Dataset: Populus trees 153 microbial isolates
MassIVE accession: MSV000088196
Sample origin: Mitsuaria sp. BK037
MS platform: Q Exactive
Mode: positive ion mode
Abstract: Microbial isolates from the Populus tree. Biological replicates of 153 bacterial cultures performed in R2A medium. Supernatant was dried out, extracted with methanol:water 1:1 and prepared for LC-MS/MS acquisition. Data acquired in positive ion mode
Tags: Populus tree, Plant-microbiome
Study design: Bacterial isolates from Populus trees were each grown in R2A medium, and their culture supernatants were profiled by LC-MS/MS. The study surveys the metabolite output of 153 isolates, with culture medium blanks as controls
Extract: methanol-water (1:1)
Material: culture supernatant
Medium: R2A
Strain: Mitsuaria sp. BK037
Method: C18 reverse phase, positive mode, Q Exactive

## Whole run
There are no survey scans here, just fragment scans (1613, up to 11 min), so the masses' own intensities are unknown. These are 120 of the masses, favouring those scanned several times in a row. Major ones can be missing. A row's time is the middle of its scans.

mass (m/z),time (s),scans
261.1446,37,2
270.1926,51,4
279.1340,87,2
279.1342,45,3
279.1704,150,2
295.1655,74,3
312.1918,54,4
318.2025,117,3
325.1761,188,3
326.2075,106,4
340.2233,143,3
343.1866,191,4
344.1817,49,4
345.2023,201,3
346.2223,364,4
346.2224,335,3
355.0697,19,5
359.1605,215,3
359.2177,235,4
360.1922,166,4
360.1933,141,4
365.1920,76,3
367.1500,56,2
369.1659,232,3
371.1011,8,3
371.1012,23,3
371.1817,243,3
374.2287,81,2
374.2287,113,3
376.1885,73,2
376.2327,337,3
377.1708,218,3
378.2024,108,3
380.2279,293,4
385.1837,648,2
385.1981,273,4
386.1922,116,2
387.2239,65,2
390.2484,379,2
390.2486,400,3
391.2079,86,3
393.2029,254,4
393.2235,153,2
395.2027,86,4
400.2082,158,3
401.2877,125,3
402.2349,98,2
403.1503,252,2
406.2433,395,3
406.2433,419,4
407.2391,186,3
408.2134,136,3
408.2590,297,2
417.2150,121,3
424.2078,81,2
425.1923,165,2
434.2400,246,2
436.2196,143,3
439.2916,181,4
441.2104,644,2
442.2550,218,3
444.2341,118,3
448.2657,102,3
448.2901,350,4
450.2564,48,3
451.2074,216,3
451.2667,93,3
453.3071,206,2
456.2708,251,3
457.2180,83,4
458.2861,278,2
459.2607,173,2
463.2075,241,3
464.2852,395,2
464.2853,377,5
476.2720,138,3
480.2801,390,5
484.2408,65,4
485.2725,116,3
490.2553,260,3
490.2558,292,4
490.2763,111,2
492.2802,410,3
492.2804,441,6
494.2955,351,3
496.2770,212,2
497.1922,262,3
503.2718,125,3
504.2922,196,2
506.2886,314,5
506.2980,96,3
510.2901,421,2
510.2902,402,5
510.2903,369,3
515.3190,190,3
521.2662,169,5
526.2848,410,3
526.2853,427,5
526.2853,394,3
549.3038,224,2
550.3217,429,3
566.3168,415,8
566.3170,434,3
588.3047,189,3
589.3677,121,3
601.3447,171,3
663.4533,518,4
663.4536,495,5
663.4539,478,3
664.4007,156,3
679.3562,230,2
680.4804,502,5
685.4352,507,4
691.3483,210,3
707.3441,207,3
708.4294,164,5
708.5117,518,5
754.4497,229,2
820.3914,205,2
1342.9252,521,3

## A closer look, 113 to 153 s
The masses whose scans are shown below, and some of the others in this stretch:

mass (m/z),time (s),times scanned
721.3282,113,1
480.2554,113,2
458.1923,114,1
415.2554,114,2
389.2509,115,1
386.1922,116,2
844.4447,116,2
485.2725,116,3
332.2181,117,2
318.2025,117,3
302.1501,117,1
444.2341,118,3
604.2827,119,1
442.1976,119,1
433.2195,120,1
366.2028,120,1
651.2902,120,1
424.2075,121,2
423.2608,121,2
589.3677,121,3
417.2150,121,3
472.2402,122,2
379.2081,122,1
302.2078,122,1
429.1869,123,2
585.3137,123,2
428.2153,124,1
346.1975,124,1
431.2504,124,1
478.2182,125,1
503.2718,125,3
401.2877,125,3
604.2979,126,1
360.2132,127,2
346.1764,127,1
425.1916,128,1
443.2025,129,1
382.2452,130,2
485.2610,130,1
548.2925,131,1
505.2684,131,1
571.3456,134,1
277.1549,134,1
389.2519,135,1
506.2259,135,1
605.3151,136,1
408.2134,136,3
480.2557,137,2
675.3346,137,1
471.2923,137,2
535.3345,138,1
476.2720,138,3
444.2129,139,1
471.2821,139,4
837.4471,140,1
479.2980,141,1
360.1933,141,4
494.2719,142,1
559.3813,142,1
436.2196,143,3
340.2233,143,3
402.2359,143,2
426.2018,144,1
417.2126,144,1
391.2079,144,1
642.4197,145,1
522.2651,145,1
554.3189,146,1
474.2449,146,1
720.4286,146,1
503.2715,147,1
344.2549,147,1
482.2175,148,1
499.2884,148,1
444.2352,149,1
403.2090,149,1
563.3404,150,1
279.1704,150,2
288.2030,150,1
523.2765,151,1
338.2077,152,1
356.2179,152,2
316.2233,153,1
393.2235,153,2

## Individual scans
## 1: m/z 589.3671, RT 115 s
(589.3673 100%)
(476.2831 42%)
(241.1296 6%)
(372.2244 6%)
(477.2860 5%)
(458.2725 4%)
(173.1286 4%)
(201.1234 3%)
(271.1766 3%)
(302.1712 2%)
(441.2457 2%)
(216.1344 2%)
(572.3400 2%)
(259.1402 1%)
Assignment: C25H49N8O8+; most likely C25H48N8O8 as [M+H]+. No structure assigned. Estimated probability 0.98.
Peak assignments: 589.3673: C25H49N8O8+ (precursor); 476.2831: C19H38N7O7+; 458.2725: C19H36N7O6+; 372.2244: C16H30N5O5+; 302.1712: C13H24N3O5+; 271.1766: C12H23N4O3+; 241.1296: C10H17N4O3+; 201.1234: C9H17N2O3+; 173.1286: C8H17N2O2+

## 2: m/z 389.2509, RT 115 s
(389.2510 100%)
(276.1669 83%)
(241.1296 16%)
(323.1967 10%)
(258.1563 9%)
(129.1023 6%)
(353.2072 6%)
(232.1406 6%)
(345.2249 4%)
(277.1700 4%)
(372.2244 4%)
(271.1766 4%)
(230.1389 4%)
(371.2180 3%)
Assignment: C16H33N6O5+; most likely C16H32N6O5 as [M+H]+. No structure assigned. Estimated probability 0.96. Likely class: Polypeptides.
Peak assignments: 389.2510: C16H33N6O5+ (precursor); 372.2244: C16H30N5O5+ (loss of NH3); 345.2249: C14H29N6O4+ (loss of C2H4O); 323.1967: C15H25N5O3+•; 276.1669: C10H22N5O4+; 271.1766: C12H23N4O3+; 258.1563: C10H20N5O3+; 241.1296: C10H17N4O3+; 232.1406: C8H18N5O3+; 230.1389: C11H20NO4+

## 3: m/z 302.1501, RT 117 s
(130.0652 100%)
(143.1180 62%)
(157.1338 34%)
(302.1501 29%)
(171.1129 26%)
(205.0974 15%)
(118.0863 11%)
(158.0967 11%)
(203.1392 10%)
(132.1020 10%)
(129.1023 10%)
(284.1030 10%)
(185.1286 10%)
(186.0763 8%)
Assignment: C16H20N3O3+; most likely C16H19N3O3 as [M+H]+. No structure assigned. Estimated probability 0.97.
Peak assignments: 302.1501: C16H20N3O3+ (precursor); 205.0974: C11H13N2O2+ (loss of C5H7NO); 171.1129: C8H15N2O2+; 158.0967: C11H12N+; 143.1180: C7H15N2O+; 132.1020: C6H14NO2+; 130.0652: C9H8N+; 118.0863: C5H12NO2+
Chance of each structure for C16H19N3O3 [M+H]+: prolyltryptophan, O=C(O)C(Cc1c[nH]c2ccccc12)NC(=O)C1CCCN1: 22%; none of these: 78%

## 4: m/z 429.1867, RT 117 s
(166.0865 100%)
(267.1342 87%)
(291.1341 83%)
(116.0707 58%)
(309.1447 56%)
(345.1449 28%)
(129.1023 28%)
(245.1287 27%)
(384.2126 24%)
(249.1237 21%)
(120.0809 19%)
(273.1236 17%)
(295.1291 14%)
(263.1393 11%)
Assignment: C19H29N2O9+; most likely C19H28N2O9 as [M+H]+. No structure assigned. Estimated probability 0.93.
Peak assignments: 345.1449: C18H21N2O5+; 309.1447: C15H21N2O5+; 295.1291: C14H19N2O5+; 291.1341: C15H19N2O4+; 267.1342: C13H19N2O4+; 263.1393: C14H19N2O3+; 249.1237: C13H17N2O3+; 245.1287: C14H17N2O2+; 166.0865: C9H12NO2+; 116.0707: C5H10NO2+

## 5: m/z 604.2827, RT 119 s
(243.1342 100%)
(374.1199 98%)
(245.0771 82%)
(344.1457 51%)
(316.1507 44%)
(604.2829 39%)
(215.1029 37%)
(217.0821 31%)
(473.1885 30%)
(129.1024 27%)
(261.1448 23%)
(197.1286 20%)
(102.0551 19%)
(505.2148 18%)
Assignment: C25H42N5O12+; most likely C25H41N5O12 as [M+H]+. No structure assigned. Estimated probability 1.00. Likely class: Carboxylic acids and derivatives.
Peak assignments: 604.2829: C25H42N5O12+ (precursor); 505.2148: C20H33N4O11+ (loss of C5H9NO); 473.1885: C19H29N4O10+; 374.1199: C14H20N3O9+; 344.1457: C14H22N3O7+; 316.1507: C13H22N3O6+; 261.1448: C11H21N2O5+; 245.0771: C9H13N2O6+; 243.1342: C11H19N2O4+; 217.0821: C8H13N2O5+; 215.1029: C9H15N2O4+; 197.1286: C10H17N2O2+; 102.0551: C4H8NO2+

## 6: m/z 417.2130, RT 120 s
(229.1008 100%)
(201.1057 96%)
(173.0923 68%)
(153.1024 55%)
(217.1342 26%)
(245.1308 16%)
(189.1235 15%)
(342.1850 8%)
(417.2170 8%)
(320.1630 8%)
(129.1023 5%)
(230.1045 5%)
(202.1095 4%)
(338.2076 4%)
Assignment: C21H29N4O5+; most likely C21H28N4O5 as [M+H]+. No structure assigned. This scan alone may not settle the call. Estimated probability 0.77.
Peak assignments: 417.2170: C21H29N4O5+ (precursor); 229.1008: C18H13+; 217.1342: C13H17N2O+; 189.1235: C8H17N2O3+; 173.0923: C7H13N2O3+; 153.1024: C8H13N2O+
Chance of each structure for C21H28N4O5 [M+H]+: O=C(O)CNC(=O)C1CCCN1C(=O)C(Cc1ccccc1)NC(=O)C1CCCN1: 38%; none of these: 62%

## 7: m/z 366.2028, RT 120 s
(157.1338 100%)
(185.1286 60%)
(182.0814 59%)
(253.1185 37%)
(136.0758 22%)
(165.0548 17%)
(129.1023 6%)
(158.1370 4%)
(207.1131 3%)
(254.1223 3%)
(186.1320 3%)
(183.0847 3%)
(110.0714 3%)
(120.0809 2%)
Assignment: C18H28N3O5+; most likely C18H27N3O5 as [M+H]+. No structure assigned. Estimated probability 0.94. Likely class: Polypeptides.
Peak assignments: 253.1185: C12H17N2O4+; 185.1286: C9H17N2O2+; 182.0814: C9H12NO3+; 165.0548: C9H9O3+; 157.1338: C8H17N2O+; 136.0758: C8H10NO+
Chance of each structure for C18H27N3O5 [M+H]+: Ile-Ala-Tyr, CCC(C)C(N)C(=O)NC(C)C(=O)NC(Cc1ccc(O)cc1)C(=O)O: 7%; Leu-Ala-Tyr, CC(C)CC(N)C(=O)NC(C)C(=O)NC(Cc1ccc(O)cc1)C(=O)O: 6%; none of these: 87%

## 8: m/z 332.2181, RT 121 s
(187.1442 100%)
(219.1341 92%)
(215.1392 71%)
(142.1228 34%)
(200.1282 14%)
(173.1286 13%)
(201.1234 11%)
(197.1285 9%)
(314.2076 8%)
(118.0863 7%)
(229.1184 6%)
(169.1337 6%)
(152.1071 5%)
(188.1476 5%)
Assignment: C15H30N3O5+; most likely C15H29N3O5 as [M+H]+. No structure assigned. Estimated probability 1.00. Likely class: Polypeptides.
Peak assignments: 314.2076: C15H28N3O4+ (loss of H2O); 229.1184: C10H17N2O4+; 219.1341: C9H19N2O4+; 215.1392: C10H19N2O3+; 201.1234: C9H17N2O3+; 200.1282: C10H18NO3+; 197.1285: C10H17N2O2+; 187.1442: C9H19N2O2+; 173.1286: C8H17N2O2+; 169.1337: C9H17N2O+; 152.1071: C9H14NO+; 142.1228: C8H16NO+; 118.0863: C5H12NO2+
Chance of each structure for C15H29N3O5 [M+H]+: Leu-Thr-Val, CC(C)CC(N)C(=O)NC(C(=O)NC(C(=O)O)C(C)C)C(C)O: 18%; Ile-Thr-Val, CCC(C)C(N)C(=O)NC(C(=O)NC(C(=O)O)C(C)C)C(C)O: 9%; none of these: 73%

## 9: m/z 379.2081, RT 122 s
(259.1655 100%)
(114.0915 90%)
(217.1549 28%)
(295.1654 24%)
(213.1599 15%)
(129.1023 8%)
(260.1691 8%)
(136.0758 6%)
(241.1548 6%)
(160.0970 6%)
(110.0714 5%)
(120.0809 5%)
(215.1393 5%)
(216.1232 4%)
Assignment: C16H31N2O8+; most likely C16H30N2O8 as [M+H]+. No structure assigned. Estimated probability 0.77.
Peak assignments: 295.1654: C15H23N2O4+; 259.1655: C12H23N2O4+; 241.1548: C12H21N2O3+; 217.1549: C10H21N2O3+; 216.1232: C10H18NO4+; 215.1393: C10H19N2O3+; 213.1599: C11H21N2O2+; 160.0970: C7H14NO3+; 136.0758: C8H10NO+; 114.0915: C6H12NO+

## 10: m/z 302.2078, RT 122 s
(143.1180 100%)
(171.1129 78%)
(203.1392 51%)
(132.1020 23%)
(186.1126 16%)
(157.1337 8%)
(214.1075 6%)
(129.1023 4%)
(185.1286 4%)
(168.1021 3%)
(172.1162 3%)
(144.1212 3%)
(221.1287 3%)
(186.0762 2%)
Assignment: C14H28N3O4+; most likely C14H27N3O4 as [M+H]+. No structure assigned. Estimated probability 0.98. Likely class: Polypeptides.
Peak assignments: 214.1075: C10H16NO4+ (loss of C4H12N2); 203.1392: C9H19N2O3+ (loss of C5H9NO); 186.1126: C9H16NO3+; 171.1129: C8H15N2O2+; 157.1337: C8H17N2O+; 143.1180: C7H15N2O+; 132.1020: C6H14NO2+
Chance of each structure for C14H27N3O4 [M+H]+: Val-Ala-Ile, CCC(C)C(NC(=O)C(C)NC(=O)C(N)C(C)C)C(=O)O: 12%; Val-Ala-Leu, CC(C)CC(NC(=O)C(C)NC(=O)C(N)C(C)C)C(=O)O: 9%; none of these: 79%

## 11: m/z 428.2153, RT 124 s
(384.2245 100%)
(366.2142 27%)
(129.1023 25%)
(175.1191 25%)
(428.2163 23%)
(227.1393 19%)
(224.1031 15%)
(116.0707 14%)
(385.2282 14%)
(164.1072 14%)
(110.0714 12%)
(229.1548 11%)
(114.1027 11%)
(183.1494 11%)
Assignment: Composition C21H31N3NaO5+; not identified further. Another ion of the same compound would help confirm this. Estimated probability 0.92.
Peak assignments: 428.2163: C21H31N3NaO5+ (precursor); 384.2245: C20H31N3NaO3+ (loss of CO2); 366.2142: C20H29N3NaO2+ (loss of CH2O3); 229.1548: C11H21N2O3+; 227.1393: C11H19N2O3+; 224.1031: C10H14N3O3+; 183.1494: C10H19N2O+; 164.1072: C10H14NO+; 116.0707: C5H10NO2+; 114.1027: C5H12N3+; 110.0714: C5H8N3+

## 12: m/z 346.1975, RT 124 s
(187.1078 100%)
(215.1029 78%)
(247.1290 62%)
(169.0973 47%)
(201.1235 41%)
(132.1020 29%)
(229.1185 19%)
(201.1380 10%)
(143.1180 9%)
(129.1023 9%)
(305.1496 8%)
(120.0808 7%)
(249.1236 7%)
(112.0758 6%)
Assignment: [M+H]+ of C15H27N3O6; a weak lead is Ile-Asp-Val, CCC(C)C(N)C(=O)NC(CC(=O)O)C(=O)NC(C(=O)O)C(C)C or something close to it. Estimated probability 0.51. Likely class: Polypeptides.
Peak assignments: 249.1236: C13H17N2O3+; 247.1290: C10H19N2O5+ (loss of C5H9NO); 229.1185: C10H17N2O4+; 215.1029: C9H15N2O4+; 201.1380: C13H17N2+; 201.1235: C9H17N2O3+; 187.1078: C8H15N2O3+; 169.0973: C8H13N2O2+; 143.1180: C7H15N2O+; 132.1020: C6H14NO2+; 112.0758: C6H10NO+

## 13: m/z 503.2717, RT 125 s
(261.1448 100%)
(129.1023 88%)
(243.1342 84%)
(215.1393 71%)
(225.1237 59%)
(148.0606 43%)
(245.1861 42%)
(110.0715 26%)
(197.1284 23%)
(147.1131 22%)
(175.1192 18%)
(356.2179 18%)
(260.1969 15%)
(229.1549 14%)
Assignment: Tentative formulas, best first: C22H39N4O9+, score 0.34. Fragments with one fitting formula: 148.0606 C5H10NO4+, 147.1131 C6H15N2O2+, 110.0715 C5H8N3+. Possible markers: 110.0715 (histidine immonium).

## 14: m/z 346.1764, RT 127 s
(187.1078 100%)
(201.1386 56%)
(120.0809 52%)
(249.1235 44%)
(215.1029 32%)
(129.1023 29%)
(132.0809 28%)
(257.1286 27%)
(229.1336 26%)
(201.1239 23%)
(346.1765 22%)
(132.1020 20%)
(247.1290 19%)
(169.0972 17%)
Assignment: Tentative composition C18H24N3O4+. Another ion of the same compound would help confirm this. Estimated probability 0.83.
Peak assignments: 346.1765: C18H24N3O4+ (precursor); 257.1286: C15H17N2O2+ (loss of C3H7NO2); 249.1235: C13H17N2O3+ (loss of C5H7NO); 229.1336: C14H17N2O+; 215.1029: C9H15N2O4+; 201.1386: C13H17N2+; 201.1239: C9H17N2O3+; 187.1078: C8H15N2O3+; 169.0972: C8H13N2O2+; 132.1020: C6H14NO2+; 132.0809: C9H10N+

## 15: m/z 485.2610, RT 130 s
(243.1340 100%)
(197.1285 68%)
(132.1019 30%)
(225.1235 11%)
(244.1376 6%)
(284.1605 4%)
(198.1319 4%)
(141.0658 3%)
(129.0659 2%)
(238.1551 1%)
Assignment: Tentative composition C22H37N4O8+. Estimated probability 0.90.
Peak assignments: 284.1605: C13H22N3O4+; 243.1340: C11H19N2O4+; 225.1235: C11H17N2O3+; 197.1285: C10H17N2O2+; 132.1019: C6H14NO2+

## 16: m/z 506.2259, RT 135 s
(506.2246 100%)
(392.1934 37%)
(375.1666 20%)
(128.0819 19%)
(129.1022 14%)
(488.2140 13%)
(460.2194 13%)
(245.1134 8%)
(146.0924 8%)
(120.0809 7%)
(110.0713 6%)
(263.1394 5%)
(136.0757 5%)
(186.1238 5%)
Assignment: Tentative composition C23H32N5O8+. This scan alone may not settle the call. Estimated probability 0.59.
Peak assignments: 506.2246: C23H32N5O8+ (precursor); 488.2140: C23H30N5O7+ (loss of H2O); 460.2194: C22H30N5O6+ (loss of CH2O2); 392.1934: C18H26N5O5+; 375.1666: C18H23N4O5+; 263.1394: C14H19N2O3+; 245.1134: C10H17N2O5+; 186.1238: C8H16N3O2+; 146.0924: C5H12N3O2+; 136.0757: C8H10NO+; 128.0819: C5H10N3O+; 110.0713: C5H8N3+

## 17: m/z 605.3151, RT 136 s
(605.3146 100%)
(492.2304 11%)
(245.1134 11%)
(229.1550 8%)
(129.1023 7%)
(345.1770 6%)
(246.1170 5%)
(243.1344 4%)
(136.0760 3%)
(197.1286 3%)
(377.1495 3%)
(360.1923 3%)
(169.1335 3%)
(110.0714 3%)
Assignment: Fragments with one fitting formula: 169.1335 C9H17N2O+, 136.0760 C8H10NO+, 110.0714 C5H8N3+. Possible markers: 136.0760 (tyrosine immonium), 110.0714 (histidine immonium).

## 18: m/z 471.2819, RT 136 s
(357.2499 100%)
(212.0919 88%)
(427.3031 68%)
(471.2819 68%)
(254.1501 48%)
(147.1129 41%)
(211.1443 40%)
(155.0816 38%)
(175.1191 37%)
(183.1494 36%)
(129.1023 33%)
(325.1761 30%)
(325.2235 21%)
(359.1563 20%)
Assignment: C22H39N4O7+; most likely C22H38N4O7 as [M+H]+. No structure assigned. Estimated probability 0.81.
Peak assignments: 471.2819: C22H39N4O7+ (precursor); 359.1563: C14H23N4O7+; 357.2499: C17H33N4O4+; 325.2235: C16H29N4O3+; 325.1761: C16H25N2O5+; 254.1501: C12H20N3O3+; 212.0919: C10H14NO4+; 211.1443: C11H19N2O2+; 183.1494: C10H19N2O+; 175.1191: C6H15N4O2+; 155.0816: C7H11N2O2+; 147.1129: C6H15N2O2+

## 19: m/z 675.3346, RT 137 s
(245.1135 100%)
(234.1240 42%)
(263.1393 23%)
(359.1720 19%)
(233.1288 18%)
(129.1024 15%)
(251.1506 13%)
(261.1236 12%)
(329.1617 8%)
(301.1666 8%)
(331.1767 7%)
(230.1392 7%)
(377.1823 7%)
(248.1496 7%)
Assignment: Tentative composition C32H47N6O10+. Estimated probability 0.53.
Peak assignments: 359.1720: C18H23N4O4+; 329.1617: C17H21N4O3+; 301.1666: C16H21N4O2+; 263.1393: C14H19N2O3+; 261.1236: C14H17N2O3+; 251.1506: C12H19N4O2+; 248.1496: C11H22NO5+; 245.1135: C10H17N2O5+; 234.1240: C12H16N3O2+; 233.1288: C13H17N2O2+; 230.1392: C11H20NO4+

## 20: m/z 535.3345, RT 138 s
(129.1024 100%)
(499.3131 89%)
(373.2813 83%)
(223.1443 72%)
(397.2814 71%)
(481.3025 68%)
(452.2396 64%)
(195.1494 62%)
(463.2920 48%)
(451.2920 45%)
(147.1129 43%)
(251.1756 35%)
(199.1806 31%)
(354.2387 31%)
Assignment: Mass differences fit 2 H2O to 499.3131, 3 H2O to 481.3025, C6H10O5 to 373.2813. Fragments with one fitting formula: 147.1129 C6H15N2O2+.

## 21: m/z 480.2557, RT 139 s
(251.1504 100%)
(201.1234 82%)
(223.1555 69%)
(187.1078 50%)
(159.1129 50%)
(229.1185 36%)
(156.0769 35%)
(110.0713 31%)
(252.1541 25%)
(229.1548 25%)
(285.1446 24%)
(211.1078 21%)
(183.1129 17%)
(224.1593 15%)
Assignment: C20H38N3O10+; most likely C20H37N3O10 as [M+H]+. No structure assigned. Estimated probability 0.77.
Peak assignments: 285.1446: C13H21N2O5+; 229.1548: C11H21N2O3+; 229.1185: C10H17N2O4+; 211.1078: C10H15N2O3+; 201.1234: C9H17N2O3+; 187.1078: C8H15N2O3+; 183.1129: C9H15N2O2+; 159.1129: C7H15N2O2+; 156.0769: C6H10N3O2+; 110.0713: C5H8N3+

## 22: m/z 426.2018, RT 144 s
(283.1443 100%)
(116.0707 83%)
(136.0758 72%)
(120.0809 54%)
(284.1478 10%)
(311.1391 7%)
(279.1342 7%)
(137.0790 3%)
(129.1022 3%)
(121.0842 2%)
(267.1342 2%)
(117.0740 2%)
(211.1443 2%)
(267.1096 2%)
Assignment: [M+H]+ of C23H27N3O5; probably Phe-Tyr-Pro, NC(Cc1ccccc1)C(=O)NC(Cc1ccc(O)cc1)C(=O)N1CCCC1C(=O)O or a near isomer. Estimated probability 0.75. Likely class: Carboxylic acids and derivatives.
Peak assignments: 311.1391: C18H19N2O3+; 283.1443: C17H19N2O2+; 279.1342: C14H19N2O4+; 136.0758: C8H10NO+; 116.0707: C5H10NO2+

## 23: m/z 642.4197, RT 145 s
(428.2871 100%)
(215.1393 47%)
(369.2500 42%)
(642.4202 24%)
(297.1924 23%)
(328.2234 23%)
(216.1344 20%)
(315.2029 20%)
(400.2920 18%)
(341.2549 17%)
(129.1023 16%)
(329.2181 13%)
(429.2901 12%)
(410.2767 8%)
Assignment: Tentative composition C30H56N7O8+. Estimated probability 0.75.
Peak assignments: 642.4202: C30H56N7O8+ (precursor); 428.2871: C20H38N5O5+; 400.2920: C19H38N5O4+; 341.2549: C17H33N4O3+; 329.2181: C15H29N4O4+; 328.2234: C16H30N3O4+; 315.2029: C14H27N4O4+; 297.1924: C14H25N4O3+; 216.1344: C9H18N3O3+; 215.1393: C10H19N2O3+

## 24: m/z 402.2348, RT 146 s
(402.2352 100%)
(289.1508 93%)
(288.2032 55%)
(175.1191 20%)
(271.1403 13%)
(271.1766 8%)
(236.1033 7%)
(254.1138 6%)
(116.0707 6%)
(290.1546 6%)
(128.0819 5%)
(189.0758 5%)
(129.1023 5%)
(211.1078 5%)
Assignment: Tentative composition C17H32N5O6+. Estimated probability 0.76.
Peak assignments: 402.2352: C17H32N5O6+ (precursor); 289.1508: C11H21N4O5+; 288.2032: C12H26N5O3+; 271.1766: C12H23N4O3+; 271.1403: C11H19N4O4+; 254.1138: C11H16N3O4+; 211.1078: C10H15N2O3+; 189.0758: C8H13O5+; 175.1191: C6H15N4O2+; 128.0819: C5H10N3O+; 116.0707: C5H10NO2+

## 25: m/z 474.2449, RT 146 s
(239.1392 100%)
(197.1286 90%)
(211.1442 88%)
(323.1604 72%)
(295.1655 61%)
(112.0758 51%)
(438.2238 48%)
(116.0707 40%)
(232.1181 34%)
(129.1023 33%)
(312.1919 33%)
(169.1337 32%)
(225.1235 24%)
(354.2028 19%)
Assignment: C21H36N3O9+; most likely C21H35N3O9 as [M+H]+. No structure assigned. Estimated probability 0.75.
Peak assignments: 438.2238: C21H32N3O7+ (loss of 2 H2O); 354.2028: C17H28N3O5+; 323.1604: C16H23N2O5+; 312.1919: C15H26N3O4+; 295.1655: C15H23N2O4+; 239.1392: C12H19N2O3+; 232.1181: C10H18NO5+; 225.1235: C11H17N2O3+; 211.1442: C11H19N2O2+; 197.1286: C10H17N2O2+; 169.1337: C9H17N2O+; 116.0707: C5H10NO2+; 112.0758: C6H10NO+

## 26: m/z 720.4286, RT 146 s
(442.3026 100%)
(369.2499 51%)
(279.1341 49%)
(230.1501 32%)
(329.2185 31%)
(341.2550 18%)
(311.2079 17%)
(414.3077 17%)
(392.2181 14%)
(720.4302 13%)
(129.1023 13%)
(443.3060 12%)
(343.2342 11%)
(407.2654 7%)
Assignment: [M+H]+ of C35H57N7O9; a weak lead is CCC(C)C(NC(=O)C(NC(=O)C(CCCCN)NC(=O)C(N)C(C)O)C(C)C)C(=O)N1CCCC1C(=O)NC(Cc1ccc(O)cc1)C(=O)O or something close to it. Estimated probability 0.50.
Peak assignments: 720.4302: C35H58N7O9+ (precursor); 414.3077: C20H40N5O4+; 343.2342: C16H31N4O4+; 341.2550: C17H33N4O3+; 329.2185: C15H29N4O4+; 279.1341: C14H19N2O4+; 230.1501: C10H20N3O3+

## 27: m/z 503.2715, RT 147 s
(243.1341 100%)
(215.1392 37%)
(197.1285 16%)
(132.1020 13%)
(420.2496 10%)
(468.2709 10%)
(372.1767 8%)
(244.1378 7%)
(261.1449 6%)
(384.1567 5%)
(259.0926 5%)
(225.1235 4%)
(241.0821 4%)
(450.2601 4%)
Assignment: [M+H]+ of C22H38N4O9; a weak lead is CC(C)CC(N)C(=O)NC(CCC(=O)O)C(=O)NC(CCC(=O)O)C(=O)NC(CC(C)C)C(=O)O or something close to it. Estimated probability 0.51. Likely class: Polypeptides.
Peak assignments: 372.1767: C16H26N3O7+; 261.1449: C11H21N2O5+; 259.0926: C10H15N2O6+; 243.1341: C11H19N2O4+; 241.0821: C10H13N2O5+; 225.1235: C11H17N2O3+; 215.1392: C10H19N2O3+; 197.1285: C10H17N2O2+; 132.1020: C6H14NO2+
Chance of each structure for C22H38N4O9 [M+H]+: CC(C)CC(N)C(=O)NC(CCC(=O)O)C(=O)NC(CCC(=O)O)C(=O)NC(CC(C)C)C(=O)O: 16%; none of these: 84%

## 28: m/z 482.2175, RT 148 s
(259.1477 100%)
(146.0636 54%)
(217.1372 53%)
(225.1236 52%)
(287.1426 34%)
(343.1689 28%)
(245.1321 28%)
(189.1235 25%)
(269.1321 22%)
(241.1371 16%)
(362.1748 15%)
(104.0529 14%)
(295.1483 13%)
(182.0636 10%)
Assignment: No confident match or formula.

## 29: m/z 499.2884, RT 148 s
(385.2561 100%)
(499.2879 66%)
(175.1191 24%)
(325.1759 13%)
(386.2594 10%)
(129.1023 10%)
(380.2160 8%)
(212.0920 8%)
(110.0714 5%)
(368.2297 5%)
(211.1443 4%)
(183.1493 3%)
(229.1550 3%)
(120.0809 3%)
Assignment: Tentative composition C22H39N6O7+. Estimated probability 0.55.
Peak assignments: 499.2879: C22H39N6O7+ (precursor); 385.2561: C17H33N6O4+; 368.2297: C17H30N5O4+; 325.1759: C16H25N2O5+; 212.0920: C10H14NO4+; 175.1191: C6H15N4O2+; 110.0714: C5H8N3+

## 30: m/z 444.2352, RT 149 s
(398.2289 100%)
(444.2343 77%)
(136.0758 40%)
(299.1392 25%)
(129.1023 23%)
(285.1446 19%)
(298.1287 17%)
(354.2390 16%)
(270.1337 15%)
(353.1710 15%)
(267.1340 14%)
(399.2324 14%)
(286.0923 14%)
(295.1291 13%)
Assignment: Probably not a sample metabolite as such: calcium adduct ion, CaC17H39N3O6Na+. Estimated probability 0.51.

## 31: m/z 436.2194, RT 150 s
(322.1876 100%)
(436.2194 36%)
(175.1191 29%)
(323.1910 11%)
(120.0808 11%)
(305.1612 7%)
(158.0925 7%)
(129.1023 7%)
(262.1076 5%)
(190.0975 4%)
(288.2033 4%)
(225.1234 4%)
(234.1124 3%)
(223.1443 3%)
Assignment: Tentative composition C20H30N5O6+. Estimated probability 0.77.
Peak assignments: 436.2194: C20H30N5O6+ (precursor); 322.1876: C15H24N5O3+; 305.1612: C15H21N4O3+; 262.1076: C14H16NO4+; 190.0975: C10H12N3O+; 175.1191: C6H15N4O2+; 158.0925: C6H12N3O2+

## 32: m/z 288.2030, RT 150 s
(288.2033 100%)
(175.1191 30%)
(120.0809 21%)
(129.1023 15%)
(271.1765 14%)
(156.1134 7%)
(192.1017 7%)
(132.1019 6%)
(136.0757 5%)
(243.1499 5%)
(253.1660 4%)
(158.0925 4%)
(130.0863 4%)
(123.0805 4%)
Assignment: Tentative composition C12H26N5O3+. Estimated probability 0.88. Likely class: Carboxylic acids and derivatives.
Peak assignments: 288.2033: C12H26N5O3+ (precursor); 271.1765: C12H23N4O3+ (loss of NH3); 253.1660: C12H21N4O2+ (loss of H2O + NH3); 192.1017: C9H12N4O+•; 175.1191: C6H15N4O2+; 158.0925: C6H12N3O2+; 156.1134: C7H14N3O+; 136.0757: C8H10NO+; 132.1019: C6H14NO2+; 130.0863: C6H12NO2+; 123.0805: C8H11O+
Chance of each structure for C12H25N5O3 [M+H]+: LR dipeptide, CC(C)CC(N)C(=O)NC(CCCN=C(N)N)C(=O)O: 13%; Arginylleucine, CC(C)CC(NC(=O)C(N)CCCNC(=N)N)C(=O)O: 4%; isoleucylarginine, CCC(C)C(N)C(=O)NC(CCCN=C(N)N)C(=O)O: 3%; none of these: 80%

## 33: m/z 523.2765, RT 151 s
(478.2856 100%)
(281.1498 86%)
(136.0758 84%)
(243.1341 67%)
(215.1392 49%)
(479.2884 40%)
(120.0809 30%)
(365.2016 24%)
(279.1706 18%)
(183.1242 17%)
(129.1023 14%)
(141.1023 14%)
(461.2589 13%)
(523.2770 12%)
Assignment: C25H39N4O8+; most likely C25H38N4O8 as [M+H]+. No structure assigned. Estimated probability 0.92.
Peak assignments: 523.2770: C25H39N4O8+ (precursor); 281.1498: C14H21N2O4+; 279.1706: C15H23N2O3+; 243.1341: C11H19N2O4+; 215.1392: C10H19N2O3+; 183.1242: C8H15N4O+; 141.1023: C7H13N2O+; 136.0758: C8H10NO+

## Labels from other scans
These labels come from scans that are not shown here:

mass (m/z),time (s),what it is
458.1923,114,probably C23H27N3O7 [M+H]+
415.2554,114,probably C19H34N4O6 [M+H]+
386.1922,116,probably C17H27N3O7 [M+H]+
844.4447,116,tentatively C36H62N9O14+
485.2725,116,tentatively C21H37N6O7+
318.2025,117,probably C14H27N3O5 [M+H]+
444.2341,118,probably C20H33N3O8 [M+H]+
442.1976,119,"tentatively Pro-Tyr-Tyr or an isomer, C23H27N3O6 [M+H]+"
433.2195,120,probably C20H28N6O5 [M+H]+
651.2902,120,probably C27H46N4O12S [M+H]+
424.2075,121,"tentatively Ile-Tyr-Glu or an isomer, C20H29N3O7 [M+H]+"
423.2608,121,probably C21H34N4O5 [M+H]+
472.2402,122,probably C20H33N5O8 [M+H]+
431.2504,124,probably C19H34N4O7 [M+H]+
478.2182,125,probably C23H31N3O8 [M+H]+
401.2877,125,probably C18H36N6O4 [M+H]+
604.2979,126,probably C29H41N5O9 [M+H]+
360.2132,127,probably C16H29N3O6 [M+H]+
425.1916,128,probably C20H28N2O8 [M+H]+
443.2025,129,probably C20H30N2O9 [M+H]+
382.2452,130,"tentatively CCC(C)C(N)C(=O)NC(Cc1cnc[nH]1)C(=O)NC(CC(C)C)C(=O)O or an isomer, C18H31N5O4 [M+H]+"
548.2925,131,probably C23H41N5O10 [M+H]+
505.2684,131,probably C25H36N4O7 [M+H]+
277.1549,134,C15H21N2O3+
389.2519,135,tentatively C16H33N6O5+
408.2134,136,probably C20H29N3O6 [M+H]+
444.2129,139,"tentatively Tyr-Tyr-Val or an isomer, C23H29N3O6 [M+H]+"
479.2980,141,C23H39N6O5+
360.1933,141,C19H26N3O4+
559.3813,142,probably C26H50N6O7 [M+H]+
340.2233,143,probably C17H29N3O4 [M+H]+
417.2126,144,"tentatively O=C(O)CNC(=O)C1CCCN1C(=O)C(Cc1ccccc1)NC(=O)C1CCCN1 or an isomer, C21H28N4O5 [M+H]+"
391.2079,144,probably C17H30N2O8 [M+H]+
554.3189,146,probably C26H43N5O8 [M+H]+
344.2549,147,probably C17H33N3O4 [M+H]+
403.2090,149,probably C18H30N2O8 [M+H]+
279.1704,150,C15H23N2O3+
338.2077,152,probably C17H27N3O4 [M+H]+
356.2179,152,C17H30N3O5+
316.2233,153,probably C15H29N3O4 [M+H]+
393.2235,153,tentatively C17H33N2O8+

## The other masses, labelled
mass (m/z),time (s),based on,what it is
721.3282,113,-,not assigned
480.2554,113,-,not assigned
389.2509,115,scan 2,probably C16H32N6O5 [M+H]+
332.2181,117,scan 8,probably C15H29N3O5 [M+H]+
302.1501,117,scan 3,probably C16H19N3O3 [M+H]+
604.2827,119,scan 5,probably C25H41N5O12 [M+H]+
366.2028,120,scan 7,probably C18H27N3O5 [M+H]+
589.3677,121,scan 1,probably C25H48N8O8 [M+H]+
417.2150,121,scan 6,probably C21H28N4O5 [M+H]+
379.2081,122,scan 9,probably C16H30N2O8 [M+H]+
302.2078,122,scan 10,probably C14H27N3O4 [M+H]+
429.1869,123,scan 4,probably C19H28N2O9 [M+H]+
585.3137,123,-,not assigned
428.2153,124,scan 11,probably C21H31N3NaO5+
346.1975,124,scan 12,"tentatively Ile-Asp-Val or an isomer, C15H27N3O6 [M+H]+"
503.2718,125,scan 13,not assigned
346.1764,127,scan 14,tentatively C18H24N3O4+
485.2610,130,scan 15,tentatively C22H37N4O8+
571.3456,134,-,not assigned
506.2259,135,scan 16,tentatively C23H32N5O8+
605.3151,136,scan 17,not assigned
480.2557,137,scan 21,probably C20H37N3O10 [M+H]+
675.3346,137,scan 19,tentatively C32H47N6O10+
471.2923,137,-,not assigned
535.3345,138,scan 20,not assigned
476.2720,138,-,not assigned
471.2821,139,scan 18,probably C22H38N4O7 [M+H]+
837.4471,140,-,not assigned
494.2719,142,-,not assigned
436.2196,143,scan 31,tentatively C20H30N5O6+
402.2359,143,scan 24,tentatively C17H32N5O6+
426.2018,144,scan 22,"likely Phe-Tyr-Pro or an isomer, C23H27N3O5 [M+H]+"
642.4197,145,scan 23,tentatively C30H56N7O8+
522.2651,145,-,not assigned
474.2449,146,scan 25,probably C21H35N3O9 [M+H]+
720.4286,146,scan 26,"tentatively CCC(C)C(NC(=O)C(NC(=O)C(CCCCN)NC(=O)C(N)C(C)O)C(C)C)C(=O)N1CCCC1C(=O)NC(Cc1ccc(O)cc1)C(=O)O or an isomer, C35H57N7O9 [M+H]+"
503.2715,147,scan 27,"tentatively CC(C)CC(N)C(=O)NC(CCC(=O)O)C(=O)NC(CCC(=O)O)C(=O)NC(CC(C)C)C(=O)O or an isomer, C22H38N4O9 [M+H]+"
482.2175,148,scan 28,not assigned
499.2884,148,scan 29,tentatively C22H39N6O7+
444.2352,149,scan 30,probably a calcium adduct ion
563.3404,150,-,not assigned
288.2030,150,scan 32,tentatively C12H26N5O3+
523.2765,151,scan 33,probably C25H38N4O8 [M+H]+